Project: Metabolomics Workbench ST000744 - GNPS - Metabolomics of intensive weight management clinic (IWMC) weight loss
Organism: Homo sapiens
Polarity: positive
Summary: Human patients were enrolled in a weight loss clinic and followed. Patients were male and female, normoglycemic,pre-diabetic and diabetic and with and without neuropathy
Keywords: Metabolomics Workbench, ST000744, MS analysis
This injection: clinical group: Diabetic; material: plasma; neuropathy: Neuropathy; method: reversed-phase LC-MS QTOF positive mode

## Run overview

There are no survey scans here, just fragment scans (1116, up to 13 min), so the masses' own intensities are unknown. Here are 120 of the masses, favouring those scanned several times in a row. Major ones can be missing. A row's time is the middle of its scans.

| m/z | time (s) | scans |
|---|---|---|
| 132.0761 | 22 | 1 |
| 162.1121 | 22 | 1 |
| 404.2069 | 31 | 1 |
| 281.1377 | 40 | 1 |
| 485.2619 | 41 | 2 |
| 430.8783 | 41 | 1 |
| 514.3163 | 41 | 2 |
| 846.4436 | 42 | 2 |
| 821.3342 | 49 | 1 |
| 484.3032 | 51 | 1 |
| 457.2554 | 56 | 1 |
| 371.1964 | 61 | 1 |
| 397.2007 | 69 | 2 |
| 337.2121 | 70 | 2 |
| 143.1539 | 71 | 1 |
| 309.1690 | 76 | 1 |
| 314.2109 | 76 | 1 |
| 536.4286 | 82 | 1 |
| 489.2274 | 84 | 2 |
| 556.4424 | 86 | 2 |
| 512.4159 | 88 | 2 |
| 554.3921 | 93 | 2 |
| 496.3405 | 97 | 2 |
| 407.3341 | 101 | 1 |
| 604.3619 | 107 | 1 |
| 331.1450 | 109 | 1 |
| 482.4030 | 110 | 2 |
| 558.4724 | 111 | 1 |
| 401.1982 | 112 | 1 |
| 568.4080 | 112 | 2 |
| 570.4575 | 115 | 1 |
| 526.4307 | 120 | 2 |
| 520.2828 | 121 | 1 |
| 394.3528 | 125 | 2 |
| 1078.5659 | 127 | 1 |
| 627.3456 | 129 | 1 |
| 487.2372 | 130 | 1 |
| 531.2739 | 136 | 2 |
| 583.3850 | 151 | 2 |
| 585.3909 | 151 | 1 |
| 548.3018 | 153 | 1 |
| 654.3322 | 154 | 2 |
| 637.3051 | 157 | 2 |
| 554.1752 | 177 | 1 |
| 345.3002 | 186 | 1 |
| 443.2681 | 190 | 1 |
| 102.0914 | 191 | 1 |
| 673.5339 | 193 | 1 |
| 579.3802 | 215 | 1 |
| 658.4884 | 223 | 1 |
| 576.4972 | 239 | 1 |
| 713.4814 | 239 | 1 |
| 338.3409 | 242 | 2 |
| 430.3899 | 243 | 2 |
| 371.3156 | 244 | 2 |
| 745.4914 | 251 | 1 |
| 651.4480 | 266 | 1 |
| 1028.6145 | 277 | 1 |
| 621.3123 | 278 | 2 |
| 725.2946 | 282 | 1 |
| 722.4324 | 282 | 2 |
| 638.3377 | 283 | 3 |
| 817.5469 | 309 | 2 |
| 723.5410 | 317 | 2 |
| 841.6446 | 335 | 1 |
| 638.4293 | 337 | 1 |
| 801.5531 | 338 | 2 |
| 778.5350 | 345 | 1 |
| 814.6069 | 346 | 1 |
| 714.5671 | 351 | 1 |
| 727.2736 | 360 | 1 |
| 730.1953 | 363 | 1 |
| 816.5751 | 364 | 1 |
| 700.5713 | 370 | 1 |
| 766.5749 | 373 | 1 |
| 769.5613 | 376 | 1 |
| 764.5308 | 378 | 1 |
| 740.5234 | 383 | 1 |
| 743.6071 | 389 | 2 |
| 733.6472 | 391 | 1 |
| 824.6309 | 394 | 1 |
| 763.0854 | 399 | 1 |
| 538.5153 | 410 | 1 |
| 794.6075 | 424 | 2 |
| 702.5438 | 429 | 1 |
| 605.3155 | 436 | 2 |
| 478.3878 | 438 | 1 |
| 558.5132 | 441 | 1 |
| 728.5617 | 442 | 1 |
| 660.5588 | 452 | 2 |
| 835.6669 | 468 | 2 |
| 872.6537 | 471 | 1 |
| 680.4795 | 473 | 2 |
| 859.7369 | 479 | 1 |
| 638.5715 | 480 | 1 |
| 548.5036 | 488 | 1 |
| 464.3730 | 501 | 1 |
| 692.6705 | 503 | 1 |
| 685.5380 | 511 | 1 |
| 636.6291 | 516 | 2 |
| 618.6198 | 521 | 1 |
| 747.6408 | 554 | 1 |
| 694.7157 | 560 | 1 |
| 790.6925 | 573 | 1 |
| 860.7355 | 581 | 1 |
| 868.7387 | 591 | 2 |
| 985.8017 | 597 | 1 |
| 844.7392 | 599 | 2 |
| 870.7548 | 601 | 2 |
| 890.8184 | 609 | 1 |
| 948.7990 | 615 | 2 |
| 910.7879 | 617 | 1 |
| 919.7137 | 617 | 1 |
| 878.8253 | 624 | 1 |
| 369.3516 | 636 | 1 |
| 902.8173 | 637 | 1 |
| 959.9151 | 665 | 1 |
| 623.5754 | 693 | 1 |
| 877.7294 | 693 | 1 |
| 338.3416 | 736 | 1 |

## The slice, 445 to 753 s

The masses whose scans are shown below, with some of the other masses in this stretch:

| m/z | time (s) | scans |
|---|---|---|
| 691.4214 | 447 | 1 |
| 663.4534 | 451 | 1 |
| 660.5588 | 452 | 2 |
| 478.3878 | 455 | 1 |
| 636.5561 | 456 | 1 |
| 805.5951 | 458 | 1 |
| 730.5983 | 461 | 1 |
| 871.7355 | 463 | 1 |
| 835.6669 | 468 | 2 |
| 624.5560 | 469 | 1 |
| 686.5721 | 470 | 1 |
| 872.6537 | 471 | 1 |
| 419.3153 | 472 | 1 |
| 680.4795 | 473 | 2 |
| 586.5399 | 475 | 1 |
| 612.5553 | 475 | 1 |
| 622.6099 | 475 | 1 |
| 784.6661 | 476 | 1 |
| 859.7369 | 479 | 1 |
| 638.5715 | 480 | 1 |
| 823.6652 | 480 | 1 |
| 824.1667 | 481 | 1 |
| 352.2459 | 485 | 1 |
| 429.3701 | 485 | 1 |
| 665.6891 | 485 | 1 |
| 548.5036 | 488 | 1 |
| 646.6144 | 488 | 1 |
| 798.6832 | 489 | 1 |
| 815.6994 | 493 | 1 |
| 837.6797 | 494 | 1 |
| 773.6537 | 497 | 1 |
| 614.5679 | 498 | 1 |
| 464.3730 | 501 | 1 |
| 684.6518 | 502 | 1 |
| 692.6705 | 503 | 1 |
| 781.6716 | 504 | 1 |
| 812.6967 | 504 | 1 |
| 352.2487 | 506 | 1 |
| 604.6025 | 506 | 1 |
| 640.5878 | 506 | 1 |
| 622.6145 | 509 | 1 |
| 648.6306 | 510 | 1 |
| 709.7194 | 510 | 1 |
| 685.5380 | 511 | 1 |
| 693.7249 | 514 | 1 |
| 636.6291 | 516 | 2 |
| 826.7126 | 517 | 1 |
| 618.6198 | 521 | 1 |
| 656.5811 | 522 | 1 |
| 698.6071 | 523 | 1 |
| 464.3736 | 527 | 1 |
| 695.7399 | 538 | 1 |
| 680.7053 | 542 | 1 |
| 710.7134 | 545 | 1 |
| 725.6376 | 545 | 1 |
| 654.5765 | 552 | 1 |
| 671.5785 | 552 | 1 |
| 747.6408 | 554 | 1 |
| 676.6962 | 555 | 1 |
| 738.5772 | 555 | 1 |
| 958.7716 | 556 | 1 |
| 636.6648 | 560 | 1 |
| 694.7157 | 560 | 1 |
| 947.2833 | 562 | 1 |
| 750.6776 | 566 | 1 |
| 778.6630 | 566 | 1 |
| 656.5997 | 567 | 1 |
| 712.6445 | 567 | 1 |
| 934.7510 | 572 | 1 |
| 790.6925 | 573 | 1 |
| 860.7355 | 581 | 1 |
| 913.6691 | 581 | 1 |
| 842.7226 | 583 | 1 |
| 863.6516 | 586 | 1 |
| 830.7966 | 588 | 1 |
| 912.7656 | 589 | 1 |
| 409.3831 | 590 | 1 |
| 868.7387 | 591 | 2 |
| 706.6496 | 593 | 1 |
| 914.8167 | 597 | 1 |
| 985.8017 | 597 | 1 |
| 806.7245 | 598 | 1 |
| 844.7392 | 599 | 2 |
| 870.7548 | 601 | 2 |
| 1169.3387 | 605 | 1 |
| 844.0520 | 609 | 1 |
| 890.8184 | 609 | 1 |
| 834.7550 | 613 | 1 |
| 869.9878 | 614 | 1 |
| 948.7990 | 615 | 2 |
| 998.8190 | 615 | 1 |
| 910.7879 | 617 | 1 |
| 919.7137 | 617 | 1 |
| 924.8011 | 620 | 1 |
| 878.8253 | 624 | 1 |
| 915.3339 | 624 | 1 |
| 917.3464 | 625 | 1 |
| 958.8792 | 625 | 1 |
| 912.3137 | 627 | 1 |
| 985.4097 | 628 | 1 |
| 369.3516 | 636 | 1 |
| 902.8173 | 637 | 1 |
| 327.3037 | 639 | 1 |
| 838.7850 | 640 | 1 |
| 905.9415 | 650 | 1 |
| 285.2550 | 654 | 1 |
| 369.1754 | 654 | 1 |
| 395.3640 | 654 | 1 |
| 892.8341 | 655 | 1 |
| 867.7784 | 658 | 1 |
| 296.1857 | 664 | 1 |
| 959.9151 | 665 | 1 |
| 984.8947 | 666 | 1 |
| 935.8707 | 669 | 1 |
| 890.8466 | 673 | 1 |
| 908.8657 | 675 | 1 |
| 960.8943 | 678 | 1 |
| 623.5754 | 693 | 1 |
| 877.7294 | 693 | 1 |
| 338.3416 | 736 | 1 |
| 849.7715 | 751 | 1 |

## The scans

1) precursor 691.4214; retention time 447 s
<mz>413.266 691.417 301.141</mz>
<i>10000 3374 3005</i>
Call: Tentative composition C40H60NaO8+. This scan alone may not settle the call. Estimated probability 0.79.

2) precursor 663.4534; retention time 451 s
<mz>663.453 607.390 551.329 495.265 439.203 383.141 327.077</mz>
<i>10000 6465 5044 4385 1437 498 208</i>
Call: Tris(2,4-di-tert-butylphenyl)phosphate, C42H63O4P, [M+H]+, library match (level 2). SMILES CC(C)(C)c1ccc(OP(=O)(Oc2ccc(C(C)(C)C)cc2C(C)(C)C)Oc2ccc(C(C)(C)C)cc2C(C)(C)C)c(C(C)(C)C)c1. Class: Organic acids and derivatives > Organic phosphoric acids and derivatives.
Assigned peaks:
- 663.453 precursor
- 607.390 C38H56O4P+ (C4H8 lost)
- 551.329 C34H48O4P+ (C8H16 lost)
- 495.265 C30H40O4P+ (C12H24 lost)
- 439.203 C26H32O4P+
- 383.141 C22H24O4P+

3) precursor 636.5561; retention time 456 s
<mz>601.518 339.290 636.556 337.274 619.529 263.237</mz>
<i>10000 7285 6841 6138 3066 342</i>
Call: diacylglycerol; DG 18:1_18:2; C39H70O5; [M+NH4]+. Chain lengths come from the fragments; sn-positions and double-bond positions are open.
Assigned peaks:
- 636.556 precursor
- 619.529 C39H71O5+ (NH3 lost)
- 601.518 C39H69O4+ (H2O + NH3 lost)
- 339.290 C21H39O3+
- 337.274 C21H37O3+

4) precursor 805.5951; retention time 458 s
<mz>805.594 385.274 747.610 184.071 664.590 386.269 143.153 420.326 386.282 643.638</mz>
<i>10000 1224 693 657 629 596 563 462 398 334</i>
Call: Tentative composition C47H83NO7P+. The selected precursor is its M+1 isotope peak.

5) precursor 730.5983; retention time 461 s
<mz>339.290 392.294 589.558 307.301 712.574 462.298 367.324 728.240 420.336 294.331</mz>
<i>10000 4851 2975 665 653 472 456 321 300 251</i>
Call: Candidate ion formulas, none certain: C45H80NO6+, score 0.47.

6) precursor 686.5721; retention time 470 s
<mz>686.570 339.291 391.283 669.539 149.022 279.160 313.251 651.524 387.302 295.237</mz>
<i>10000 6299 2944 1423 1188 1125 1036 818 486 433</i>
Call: Tentative composition C43H76NO5+. Estimated probability 0.81. Class: Glycerolipids. This scan alone may not settle the call.
Assigned peaks:
- 686.570 precursor
- 391.283 C24H39O4+
- 339.291 C24H37N+•
- 313.251 C22H33O+
- 279.160 C16H23O4+
- 149.022 C8H5O3+

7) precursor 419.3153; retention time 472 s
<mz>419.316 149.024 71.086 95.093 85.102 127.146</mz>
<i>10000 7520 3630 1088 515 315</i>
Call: Likely formula C26H42O4 ([M+H]+, ion C26H43O4+). Estimated probability 0.77. Class: Benzene and substituted derivatives.
Assigned peaks:
- 419.316 precursor
- 149.024 C8H5O3+
- 85.102 C6H13+
- 71.086 C5H11+
Chance of each structure for C26H42O4 [M+H]+:
- Diisononyl phthalate, CC(C)CCCCCCOC(=O)c1ccccc1C(=O)OCCCCCCC(C)C 32%
- Maxacalcitol, C=C1C(=CC=C2CCCC3(C)C2CCC3C(C)OCCC(C)(C)O)CC(O)CC1O 8%
- something else 60%

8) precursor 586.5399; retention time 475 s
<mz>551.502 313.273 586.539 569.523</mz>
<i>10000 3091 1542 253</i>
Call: diacylglycerol; DG 16:0_16:0; C35H68O5; [M+NH4]+. The spectrum gives chain length, not branching or attachment site.
Assigned peaks:
- 586.539 precursor
- 551.502 C35H67O4+ (H2O + NH3 lost)
- 313.273 C19H37O3+

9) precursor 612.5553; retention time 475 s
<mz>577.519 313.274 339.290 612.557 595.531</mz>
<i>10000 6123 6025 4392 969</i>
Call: [M+NH4]+ of DG 16:0_18:1, C37H70O5 (rule-based lipid annotation).
Assigned peaks:
- 612.557 precursor
- 595.531 C37H71O5+ (NH3 lost)
- 577.519 C37H69O4+ (H2O + NH3 lost)
- 339.290 C21H39O3+
- 313.274 C19H37O3+

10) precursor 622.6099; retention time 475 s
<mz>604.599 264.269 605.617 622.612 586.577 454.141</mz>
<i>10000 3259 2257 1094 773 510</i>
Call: Likely the lipid Cer 40:1;O2 (C40H79NO3, [M+H]+). Estimated probability 0.78.
Assigned peaks:
- 622.612 precursor
- 604.599 C40H78NO2+ (H2O lost)
- 264.269 C18H34N+

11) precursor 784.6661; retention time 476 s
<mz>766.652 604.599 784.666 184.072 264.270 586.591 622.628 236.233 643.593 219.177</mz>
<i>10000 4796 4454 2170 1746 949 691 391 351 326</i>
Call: Likely formula C46H89NO8 ([M+H]+, ion C46H90NO8+). Estimated probability 0.99. Class: Sphingolipids.
Assigned peaks:
- 784.666 precursor
- 766.652 C46H88NO7+ (H2O lost)
- 622.628 C44H80N+
- 604.599 C40H78NO2+ (C6H12O6 lost)
- 586.591 C40H76NO+ (C6H14O7 lost)

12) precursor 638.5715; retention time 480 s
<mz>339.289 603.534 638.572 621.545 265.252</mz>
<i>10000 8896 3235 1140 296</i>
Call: Fragments are those of a diacylglycerol. Mass fits DG 18:1_18:1, C39H72O5, as [M+NH4]+.
Assigned peaks:
- 638.572 precursor
- 621.545 C39H73O5+ (NH3 lost)
- 603.534 C39H71O4+ (H2O + NH3 lost)
- 339.289 C21H39O3+

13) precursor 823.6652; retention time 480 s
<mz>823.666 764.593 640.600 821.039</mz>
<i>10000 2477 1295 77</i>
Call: Likely formula C46H93N2O6P ([M+Na]+, ion C46H93N2NaO6P+). Estimated probability 0.99. Class: Sphingolipids.
Assigned peaks:
- 823.666 precursor
- 764.593 C43H84NNaO6P+ (C3H9N lost)

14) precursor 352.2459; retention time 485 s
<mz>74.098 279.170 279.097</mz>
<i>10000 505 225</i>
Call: Tentative composition C20H34NO4+. This scan alone may not settle the call.

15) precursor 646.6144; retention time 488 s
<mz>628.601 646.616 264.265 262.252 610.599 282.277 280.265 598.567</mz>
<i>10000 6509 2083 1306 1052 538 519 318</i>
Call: The ion is C42H80NO3+. Estimated probability 0.99. Class: Sphingolipids.
Assigned peaks:
- 646.616 precursor
- 628.601 C42H78NO2+ (H2O lost)
- 282.277 C18H36NO+
- 262.252 C18H32N+

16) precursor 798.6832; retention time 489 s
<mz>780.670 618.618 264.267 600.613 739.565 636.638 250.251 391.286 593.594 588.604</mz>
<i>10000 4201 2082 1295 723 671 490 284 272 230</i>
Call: Likely formula C47H91NO8 ([M+H]+, ion C47H92NO8+). Estimated probability 0.99. Class: Sphingolipids.
Assigned peaks:
- 780.670 C47H90NO7+ (H2O lost)
- 618.618 C41H80NO2+ (C6H12O6 lost)
- 264.267 C18H34N+
- 250.251 C17H32N+

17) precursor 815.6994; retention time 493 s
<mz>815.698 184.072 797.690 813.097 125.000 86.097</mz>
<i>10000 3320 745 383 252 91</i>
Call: Fragments are those of a sphingomyelin. Mass fits SM 42:1;O2, C47H95N2O6P, as [M+H]+. Sum composition; the individual chains are not resolved.
Assigned peaks:
- 815.698 precursor
- 797.690 C47H94N2O5P+ (H2O lost)
- 184.072 C5H15NO4P+
- 125.000 C2H6O4P+

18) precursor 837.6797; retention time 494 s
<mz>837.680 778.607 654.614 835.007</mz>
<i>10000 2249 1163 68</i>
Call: Elutes with scan 17, and together they fit one molecule, C47H95N2O6P, as [M+H]+ there and [M+Na]+ here. Lipid SM 42:1;O2 (C47H95N2O6P, [M+Na]+); chains and positions are not fixed. Estimated probability 0.94.
Assigned peaks:
- 837.680 precursor
- 778.607 C44H86NNaO6P+ (C3H9N lost)

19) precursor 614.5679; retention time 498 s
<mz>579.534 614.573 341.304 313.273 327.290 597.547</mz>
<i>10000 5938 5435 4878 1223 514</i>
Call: Level 3: C37H72O5 | [M+NH4]+ | DG 16:0_18:0 or isomer. The spectrum gives chain length, not branching or attachment site.
Assigned peaks:
- 614.573 precursor
- 579.534 C37H71O4+ (H2O + NH3 lost)
- 341.304 C21H41O3+
- 327.290 C20H39O3+
- 313.273 C19H37O3+

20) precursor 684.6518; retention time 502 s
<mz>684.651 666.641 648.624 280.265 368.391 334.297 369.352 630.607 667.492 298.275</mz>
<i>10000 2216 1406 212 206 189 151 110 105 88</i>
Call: A weak lead: Cer 42:0;O4, C42H85NO5, [M+H]+. Estimated probability 0.56.
Assigned peaks:
- 684.651 precursor
- 666.641 C42H84NO4+ (H2O lost)
- 648.624 C42H82NO3+ (2 H2O lost)
- 369.352 C27H45+
- 334.297 C18H40NO4+
- 280.265 C18H34NO+

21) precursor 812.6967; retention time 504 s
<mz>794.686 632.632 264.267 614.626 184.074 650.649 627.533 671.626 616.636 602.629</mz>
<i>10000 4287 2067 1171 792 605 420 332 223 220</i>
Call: Likely formula C48H93NO8 ([M+H]+, ion C48H94NO8+). Estimated probability 1.00. Class: Sphingolipids.
Assigned peaks:
- 794.686 C48H92NO7+ (H2O lost)
- 632.632 C42H82NO2+ (C6H12O6 lost)
- 614.626 C42H80NO+ (C6H14O7 lost)
- 264.267 C18H34N+

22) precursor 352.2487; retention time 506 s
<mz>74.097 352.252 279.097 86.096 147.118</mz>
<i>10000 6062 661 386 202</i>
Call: The ion is C20H34NO4+. Estimated probability 0.95.
Assigned peaks:
- 74.097 C4H12N+

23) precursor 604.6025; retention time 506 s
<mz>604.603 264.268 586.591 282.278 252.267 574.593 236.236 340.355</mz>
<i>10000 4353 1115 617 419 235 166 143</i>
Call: The ion is C40H78NO2+. Estimated probability 1.00. Class: Sphingolipids.
Assigned peaks:
- 604.603 precursor
- 586.591 C40H76NO+ (H2O lost)
- 574.593 C39H76NO+ (CH2O lost)
- 282.278 C18H36NO+
- 264.268 C18H34N+
- 252.267 C17H34N+

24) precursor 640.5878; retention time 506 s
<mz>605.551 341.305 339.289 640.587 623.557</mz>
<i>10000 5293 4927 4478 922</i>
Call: DG 18:0_18:1, C39H74O5, [M+NH4]+; diacylglycerol by its class-specific fragments. Double-bond positions are not determined.
Assigned peaks:
- 640.587 precursor
- 623.557 C39H75O5+ (NH3 lost)
- 605.551 C39H73O4+ (H2O + NH3 lost)
- 341.305 C21H41O3+
- 339.289 C21H39O3+

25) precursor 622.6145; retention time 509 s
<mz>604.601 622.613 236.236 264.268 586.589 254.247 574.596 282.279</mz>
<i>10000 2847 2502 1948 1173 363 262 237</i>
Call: A weak lead: Cer 40:1;O2, C40H79NO3, [M+H]+. Estimated probability 0.56.
Assigned peaks:
- 622.613 precursor
- 604.601 C40H78NO2+ (H2O lost)
- 586.589 C40H76NO+ (2 H2O lost)
- 264.268 C18H34N+
- 236.236 C16H30N+

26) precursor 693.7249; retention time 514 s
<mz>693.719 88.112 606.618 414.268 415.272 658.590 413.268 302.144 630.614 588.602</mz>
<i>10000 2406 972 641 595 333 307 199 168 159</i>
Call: Low-mass fragments fit 88.112 C5H14N+. Candidate ion formulas, none certain: C45H93N2O2+, score 0.26.

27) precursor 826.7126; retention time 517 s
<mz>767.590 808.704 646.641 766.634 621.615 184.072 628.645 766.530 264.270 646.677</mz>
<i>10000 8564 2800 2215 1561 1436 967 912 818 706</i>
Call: The ion is C49H96NO8+. Estimated probability 0.93.
Assigned peaks:
- 808.704 C49H94NO7+ (H2O lost)
- 766.634 C46H86O8+•
- 646.641 C47H82+•
- 621.615 C41H81O3+

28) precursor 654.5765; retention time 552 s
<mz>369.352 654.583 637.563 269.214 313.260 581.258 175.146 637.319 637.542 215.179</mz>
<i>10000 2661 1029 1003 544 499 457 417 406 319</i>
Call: A weak lead: CE 16:2;O, C43H72O3, [M+NH4]+. Estimated probability 0.50.
Assigned peaks:
- 654.583 precursor
- 369.352 C27H45+
- 269.214 C19H27N+•

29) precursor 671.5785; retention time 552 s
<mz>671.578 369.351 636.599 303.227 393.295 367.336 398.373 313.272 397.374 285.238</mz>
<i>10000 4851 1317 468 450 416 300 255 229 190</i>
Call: Likely the lipid CE 20:5 (C47H74O2, [M+H]+). This scan alone may not settle the call. Estimated probability 0.71.
Assigned peaks:
- 671.578 precursor
- 369.351 C27H45+
- 367.336 C27H43+

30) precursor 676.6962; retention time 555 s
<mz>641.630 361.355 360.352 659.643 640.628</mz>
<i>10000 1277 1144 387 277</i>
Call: Likely inorganic or metal-containing ion. Estimated probability 0.80.

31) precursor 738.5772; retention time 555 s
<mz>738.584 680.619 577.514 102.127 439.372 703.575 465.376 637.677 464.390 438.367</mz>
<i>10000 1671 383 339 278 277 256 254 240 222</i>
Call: Low-mass fragments fit 102.127 C6H16N+.

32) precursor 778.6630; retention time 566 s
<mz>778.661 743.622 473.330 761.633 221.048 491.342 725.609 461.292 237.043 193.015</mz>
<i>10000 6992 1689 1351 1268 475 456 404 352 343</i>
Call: Neutral losses: NH3 to 761.633, H2O + NH3 to 743.622.

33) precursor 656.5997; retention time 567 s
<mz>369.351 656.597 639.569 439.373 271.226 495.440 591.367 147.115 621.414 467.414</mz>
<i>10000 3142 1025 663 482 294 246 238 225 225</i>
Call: Candidate ion formulas, none certain: C43H78NO3+, score 0.67. If C43H78NO3+: fragments: 639.569 C43H75O3+, 369.351 C27H45+, 271.226 C16H31O3+.

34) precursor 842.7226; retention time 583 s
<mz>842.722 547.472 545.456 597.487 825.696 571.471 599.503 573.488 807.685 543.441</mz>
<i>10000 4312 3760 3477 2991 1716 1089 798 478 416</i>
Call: [M+NH4]+ of TG 50:5, C53H92O6 (rule-based lipid annotation).
Assigned peaks:
- 842.722 precursor
- 825.696 C53H93O6+ (NH3 lost)
- 807.685 C53H91O5+ (H2O + NH3 lost)
- 599.503 C39H67O4+
- 597.487 C39H65O4+
- 573.488 C37H65O4+
- 571.471 C37H63O4+
- 547.472 C35H63O4+
- 545.456 C35H61O4+
- 543.441 C35H59O4+

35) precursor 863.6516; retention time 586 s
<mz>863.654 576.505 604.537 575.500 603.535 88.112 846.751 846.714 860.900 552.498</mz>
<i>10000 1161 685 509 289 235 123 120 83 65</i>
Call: Elutes with scan 34, and the two masses fit one molecule, C53H92O6, as [M+NH4]+ there and [M+K]+ here. That would make the ion C53H92KO6+.
Assigned peaks:
- 863.654 precursor
- 604.537 C41H73K+•
- 603.535 C39H71O4+
- 576.505 C39H69K+•
- 575.500 C37H67O4+

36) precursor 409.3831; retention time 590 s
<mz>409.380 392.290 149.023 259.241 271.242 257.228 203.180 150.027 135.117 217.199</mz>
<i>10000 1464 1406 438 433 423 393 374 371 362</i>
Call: Tentative composition C30H49+. The call may need more than this one scan.

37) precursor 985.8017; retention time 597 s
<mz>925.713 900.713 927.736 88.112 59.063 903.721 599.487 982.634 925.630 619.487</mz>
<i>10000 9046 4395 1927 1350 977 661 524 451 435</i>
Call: Tentative composition C63H105N2O6+. Another ion of the same compound would help confirm this.

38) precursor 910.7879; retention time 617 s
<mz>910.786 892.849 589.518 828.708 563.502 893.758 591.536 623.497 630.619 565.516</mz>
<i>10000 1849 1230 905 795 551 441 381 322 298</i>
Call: The ion is C58H104NO6+. Estimated probability 0.99.
Assigned peaks:
- 910.786 precursor
- 893.758 C58H101O6+ (NH3 lost)
- 828.708 C52H94NO6+ (C6H10 lost)
- 630.619 C42H80NO2+
- 589.518 C38H69O4+
- 565.516 C36H69O4+
- 563.502 C36H67O4+

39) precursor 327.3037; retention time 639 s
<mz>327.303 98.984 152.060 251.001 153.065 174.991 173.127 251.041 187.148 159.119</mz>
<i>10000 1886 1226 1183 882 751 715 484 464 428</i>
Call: No confident match or formula.

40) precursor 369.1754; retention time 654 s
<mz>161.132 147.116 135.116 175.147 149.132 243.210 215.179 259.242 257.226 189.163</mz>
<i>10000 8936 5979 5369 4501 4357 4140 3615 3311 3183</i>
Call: Low-mass fragments fit 161.132 C12H17+, 149.132 C11H17+, 147.116 C11H15+, 135.116 C10H15+.

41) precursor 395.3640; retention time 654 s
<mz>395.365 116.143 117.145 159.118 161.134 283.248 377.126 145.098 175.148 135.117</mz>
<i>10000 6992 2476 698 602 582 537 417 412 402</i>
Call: Low-mass fragments fit 135.117 C10H15+, 116.143 C7H18N+.

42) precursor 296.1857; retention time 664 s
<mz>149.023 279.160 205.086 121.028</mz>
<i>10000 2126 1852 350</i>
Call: Likely Dibutyl phthalate, CCCCOC(=O)c1ccccc1C(=O)OCCCC or a close isomer (C16H22O4, [M+NH4]+). Estimated probability 0.90. Class: Benzene and substituted derivatives.
Assigned peaks:
- 279.160 C16H23O4+ (NH3 lost)
- 149.023 C8H5O3+
Chance of each structure for C16H22O4 [M+NH4]+:
- Dibutyl phthalate, CCCCOC(=O)c1ccccc1C(=O)OCCCC 45%
- Diisobutyl phthalate, CC(C)COC(=O)c1ccccc1C(=O)OCC(C)C 3%
- something else 52%

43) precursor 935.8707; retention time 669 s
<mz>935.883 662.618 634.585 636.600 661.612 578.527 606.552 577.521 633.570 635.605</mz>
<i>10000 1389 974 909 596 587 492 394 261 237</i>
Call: Tentative composition C58H115N2O6+. Another ion of the same compound would help confirm this. Estimated probability 0.81.
Assigned peaks:
- 935.883 precursor
- 661.612 C43H81O4+
- 635.605 C40H79N2O3+
- 633.570 C40H75NO4+•
- 577.521 C37H69O4+

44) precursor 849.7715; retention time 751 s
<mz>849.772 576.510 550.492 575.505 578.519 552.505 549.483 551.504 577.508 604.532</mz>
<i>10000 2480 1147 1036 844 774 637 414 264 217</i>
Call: Tentative composition C53H102NO6+.

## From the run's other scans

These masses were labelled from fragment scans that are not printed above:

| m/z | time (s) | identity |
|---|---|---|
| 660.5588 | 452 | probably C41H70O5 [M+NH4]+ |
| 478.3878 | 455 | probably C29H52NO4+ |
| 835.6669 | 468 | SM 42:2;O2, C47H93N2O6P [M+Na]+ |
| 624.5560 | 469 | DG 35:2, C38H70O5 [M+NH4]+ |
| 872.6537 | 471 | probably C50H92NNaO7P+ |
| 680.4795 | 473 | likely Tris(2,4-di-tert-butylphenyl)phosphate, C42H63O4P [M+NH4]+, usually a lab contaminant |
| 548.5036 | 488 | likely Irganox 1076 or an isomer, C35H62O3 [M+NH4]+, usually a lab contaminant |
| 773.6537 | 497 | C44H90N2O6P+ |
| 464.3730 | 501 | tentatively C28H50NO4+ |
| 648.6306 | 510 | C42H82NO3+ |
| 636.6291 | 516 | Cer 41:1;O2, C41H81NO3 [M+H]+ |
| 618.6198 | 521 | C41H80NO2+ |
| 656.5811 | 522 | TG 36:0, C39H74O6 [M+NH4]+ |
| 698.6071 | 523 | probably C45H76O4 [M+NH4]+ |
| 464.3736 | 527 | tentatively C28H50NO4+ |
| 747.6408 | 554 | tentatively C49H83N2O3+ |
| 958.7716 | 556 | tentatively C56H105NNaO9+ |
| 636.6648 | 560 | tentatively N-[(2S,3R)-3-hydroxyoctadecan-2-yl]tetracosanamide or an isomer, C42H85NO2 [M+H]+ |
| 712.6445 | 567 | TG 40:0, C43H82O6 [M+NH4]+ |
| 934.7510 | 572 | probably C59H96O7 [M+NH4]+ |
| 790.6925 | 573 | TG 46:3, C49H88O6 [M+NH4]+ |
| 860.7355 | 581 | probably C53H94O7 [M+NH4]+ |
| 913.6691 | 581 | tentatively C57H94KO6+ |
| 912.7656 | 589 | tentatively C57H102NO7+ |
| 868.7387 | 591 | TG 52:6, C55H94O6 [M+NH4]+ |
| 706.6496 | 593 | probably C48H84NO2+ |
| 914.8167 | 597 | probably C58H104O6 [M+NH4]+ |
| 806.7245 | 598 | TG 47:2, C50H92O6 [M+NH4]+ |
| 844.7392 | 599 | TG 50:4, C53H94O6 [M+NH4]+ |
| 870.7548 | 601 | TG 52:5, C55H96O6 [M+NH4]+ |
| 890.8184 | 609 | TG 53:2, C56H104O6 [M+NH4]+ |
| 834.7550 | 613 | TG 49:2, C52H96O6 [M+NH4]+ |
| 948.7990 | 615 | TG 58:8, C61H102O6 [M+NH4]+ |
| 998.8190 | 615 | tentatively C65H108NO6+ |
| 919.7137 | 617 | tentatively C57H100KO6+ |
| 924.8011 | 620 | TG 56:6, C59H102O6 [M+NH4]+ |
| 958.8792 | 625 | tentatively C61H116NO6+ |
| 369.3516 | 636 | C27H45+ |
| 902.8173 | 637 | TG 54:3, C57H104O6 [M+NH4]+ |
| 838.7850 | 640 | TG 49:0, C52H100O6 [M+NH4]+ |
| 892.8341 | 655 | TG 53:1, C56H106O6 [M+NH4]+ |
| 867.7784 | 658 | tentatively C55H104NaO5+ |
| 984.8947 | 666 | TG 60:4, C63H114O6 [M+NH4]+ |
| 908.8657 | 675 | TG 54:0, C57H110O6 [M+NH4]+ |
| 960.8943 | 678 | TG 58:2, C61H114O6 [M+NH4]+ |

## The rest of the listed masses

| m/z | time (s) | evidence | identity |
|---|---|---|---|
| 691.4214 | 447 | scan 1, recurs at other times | tentatively C40H60NaO8+ (perhaps background, or a peak's tail) |
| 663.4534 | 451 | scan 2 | putatively Tris(2,4-di-tert-butylphenyl)phosphate, C42H63O4P [M+H]+, usually a lab contaminant |
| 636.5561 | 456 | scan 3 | DG 18:1_18:2, C39H70O5 [M+NH4]+ |
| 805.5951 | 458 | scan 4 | perhaps an isotope peak of C47H83NO7P+ |
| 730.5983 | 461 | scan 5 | not assigned |
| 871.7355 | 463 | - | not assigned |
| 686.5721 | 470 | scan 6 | tentatively C43H76NO5+ |
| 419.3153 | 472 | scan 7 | probably C26H42O4 [M+H]+ |
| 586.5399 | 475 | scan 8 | DG 16:0_16:0, C35H68O5 [M+NH4]+ |
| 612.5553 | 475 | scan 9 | DG 16:0_18:1, C37H70O5 [M+NH4]+ |
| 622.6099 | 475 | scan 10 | likely Cer 40:1;O2, C40H79NO3 [M+H]+ |
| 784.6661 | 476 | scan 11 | probably C46H89NO8 [M+H]+ |
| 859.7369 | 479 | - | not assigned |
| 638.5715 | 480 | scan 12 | DG 18:1_18:1, C39H72O5 [M+NH4]+ |
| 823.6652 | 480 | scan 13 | probably C46H93N2O6P [M+Na]+ |
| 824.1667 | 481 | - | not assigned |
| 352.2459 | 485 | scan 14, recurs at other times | tentatively C20H34NO4+ (perhaps background, or a peak's tail) |
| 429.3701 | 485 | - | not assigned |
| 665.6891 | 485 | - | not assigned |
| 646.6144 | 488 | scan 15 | C42H80NO3+ |
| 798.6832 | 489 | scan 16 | probably C47H91NO8 [M+H]+ |
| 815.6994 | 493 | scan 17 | SM 42:1;O2, C47H95N2O6P [M+H]+ |
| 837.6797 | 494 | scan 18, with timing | probably [M+Na]+ of the molecule that gives 815.6994 (SM 42:1;O2) |
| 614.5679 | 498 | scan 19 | tentatively DG 16:0_18:0 or an isomer, C37H72O5 [M+NH4]+ |
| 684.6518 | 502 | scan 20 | tentatively Cer 42:0;O4, C42H85NO5 [M+H]+ |
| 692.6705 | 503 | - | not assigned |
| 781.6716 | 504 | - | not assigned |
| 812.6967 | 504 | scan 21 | probably C48H93NO8 [M+H]+ |
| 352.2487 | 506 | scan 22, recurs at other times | C20H34NO4+ (perhaps background, or a peak's tail) |
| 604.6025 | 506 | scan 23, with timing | probably [M+H-H2O]+ of the molecule that gives 622.6145 (tentatively Cer 40:1;O2) |
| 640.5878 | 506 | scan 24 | DG 18:0_18:1, C39H74O5 [M+NH4]+ |
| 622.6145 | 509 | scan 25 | tentatively Cer 40:1;O2, C40H79NO3 [M+H]+ |
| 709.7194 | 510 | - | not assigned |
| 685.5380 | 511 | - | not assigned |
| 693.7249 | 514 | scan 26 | not assigned |
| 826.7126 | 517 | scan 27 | C49H96NO8+ |
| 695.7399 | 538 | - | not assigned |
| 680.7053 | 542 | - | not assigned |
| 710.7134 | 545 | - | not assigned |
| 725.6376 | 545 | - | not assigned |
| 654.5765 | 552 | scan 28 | tentatively CE 16:2;O, C43H72O3 [M+NH4]+ |
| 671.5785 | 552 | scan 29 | likely CE 20:5, C47H74O2 [M+H]+ |
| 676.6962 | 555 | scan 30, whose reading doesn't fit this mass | not assigned |
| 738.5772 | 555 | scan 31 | not assigned |
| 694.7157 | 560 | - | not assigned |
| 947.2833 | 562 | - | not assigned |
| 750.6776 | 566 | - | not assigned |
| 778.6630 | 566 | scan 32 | not assigned |
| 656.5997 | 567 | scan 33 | not assigned |
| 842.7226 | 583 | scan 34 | TG 50:5, C53H92O6 [M+NH4]+ |
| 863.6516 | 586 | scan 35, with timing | probably [M+K]+ of the molecule that gives 842.7226 (TG 50:5) |
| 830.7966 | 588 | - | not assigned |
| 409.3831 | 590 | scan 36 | tentatively C30H49+ |
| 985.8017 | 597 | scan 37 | tentatively C63H105N2O6+ |
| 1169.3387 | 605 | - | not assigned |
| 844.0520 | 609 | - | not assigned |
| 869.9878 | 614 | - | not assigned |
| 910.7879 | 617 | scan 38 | C58H104NO6+ |
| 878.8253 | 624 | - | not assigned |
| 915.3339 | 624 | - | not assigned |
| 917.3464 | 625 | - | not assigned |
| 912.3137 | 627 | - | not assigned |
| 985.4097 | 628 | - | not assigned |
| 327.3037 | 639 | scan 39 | not assigned |
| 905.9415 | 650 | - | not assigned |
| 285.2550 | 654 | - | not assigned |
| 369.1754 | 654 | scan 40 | not assigned |
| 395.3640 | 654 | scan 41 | not assigned |
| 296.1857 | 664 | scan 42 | likely Dibutyl phthalate or an isomer, C16H22O4 [M+NH4]+, usually a lab contaminant |
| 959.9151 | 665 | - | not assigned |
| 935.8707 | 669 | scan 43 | tentatively C58H115N2O6+ |
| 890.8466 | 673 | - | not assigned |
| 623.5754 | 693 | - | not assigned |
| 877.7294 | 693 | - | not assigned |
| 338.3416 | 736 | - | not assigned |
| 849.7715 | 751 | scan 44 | perhaps an isotope peak of C53H102NO6+ |

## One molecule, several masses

- At 493 s, 2 masses probably come from one molecule, SM 42:1;O2 (C47H95N2O6P): 815.6994 [M+H]+ and 837.6797 [M+Na]+.
- At 509 s, 2 masses probably come from one molecule, tentatively Cer 40:1;O2 (C40H79NO3): 622.6145 [M+H]+ and 604.6025 [M+H-H2O]+.
- At 583 s, 2 masses probably come from one molecule, TG 50:5 (C53H92O6): 842.7226 [M+NH4]+ and 863.6516 [M+K]+.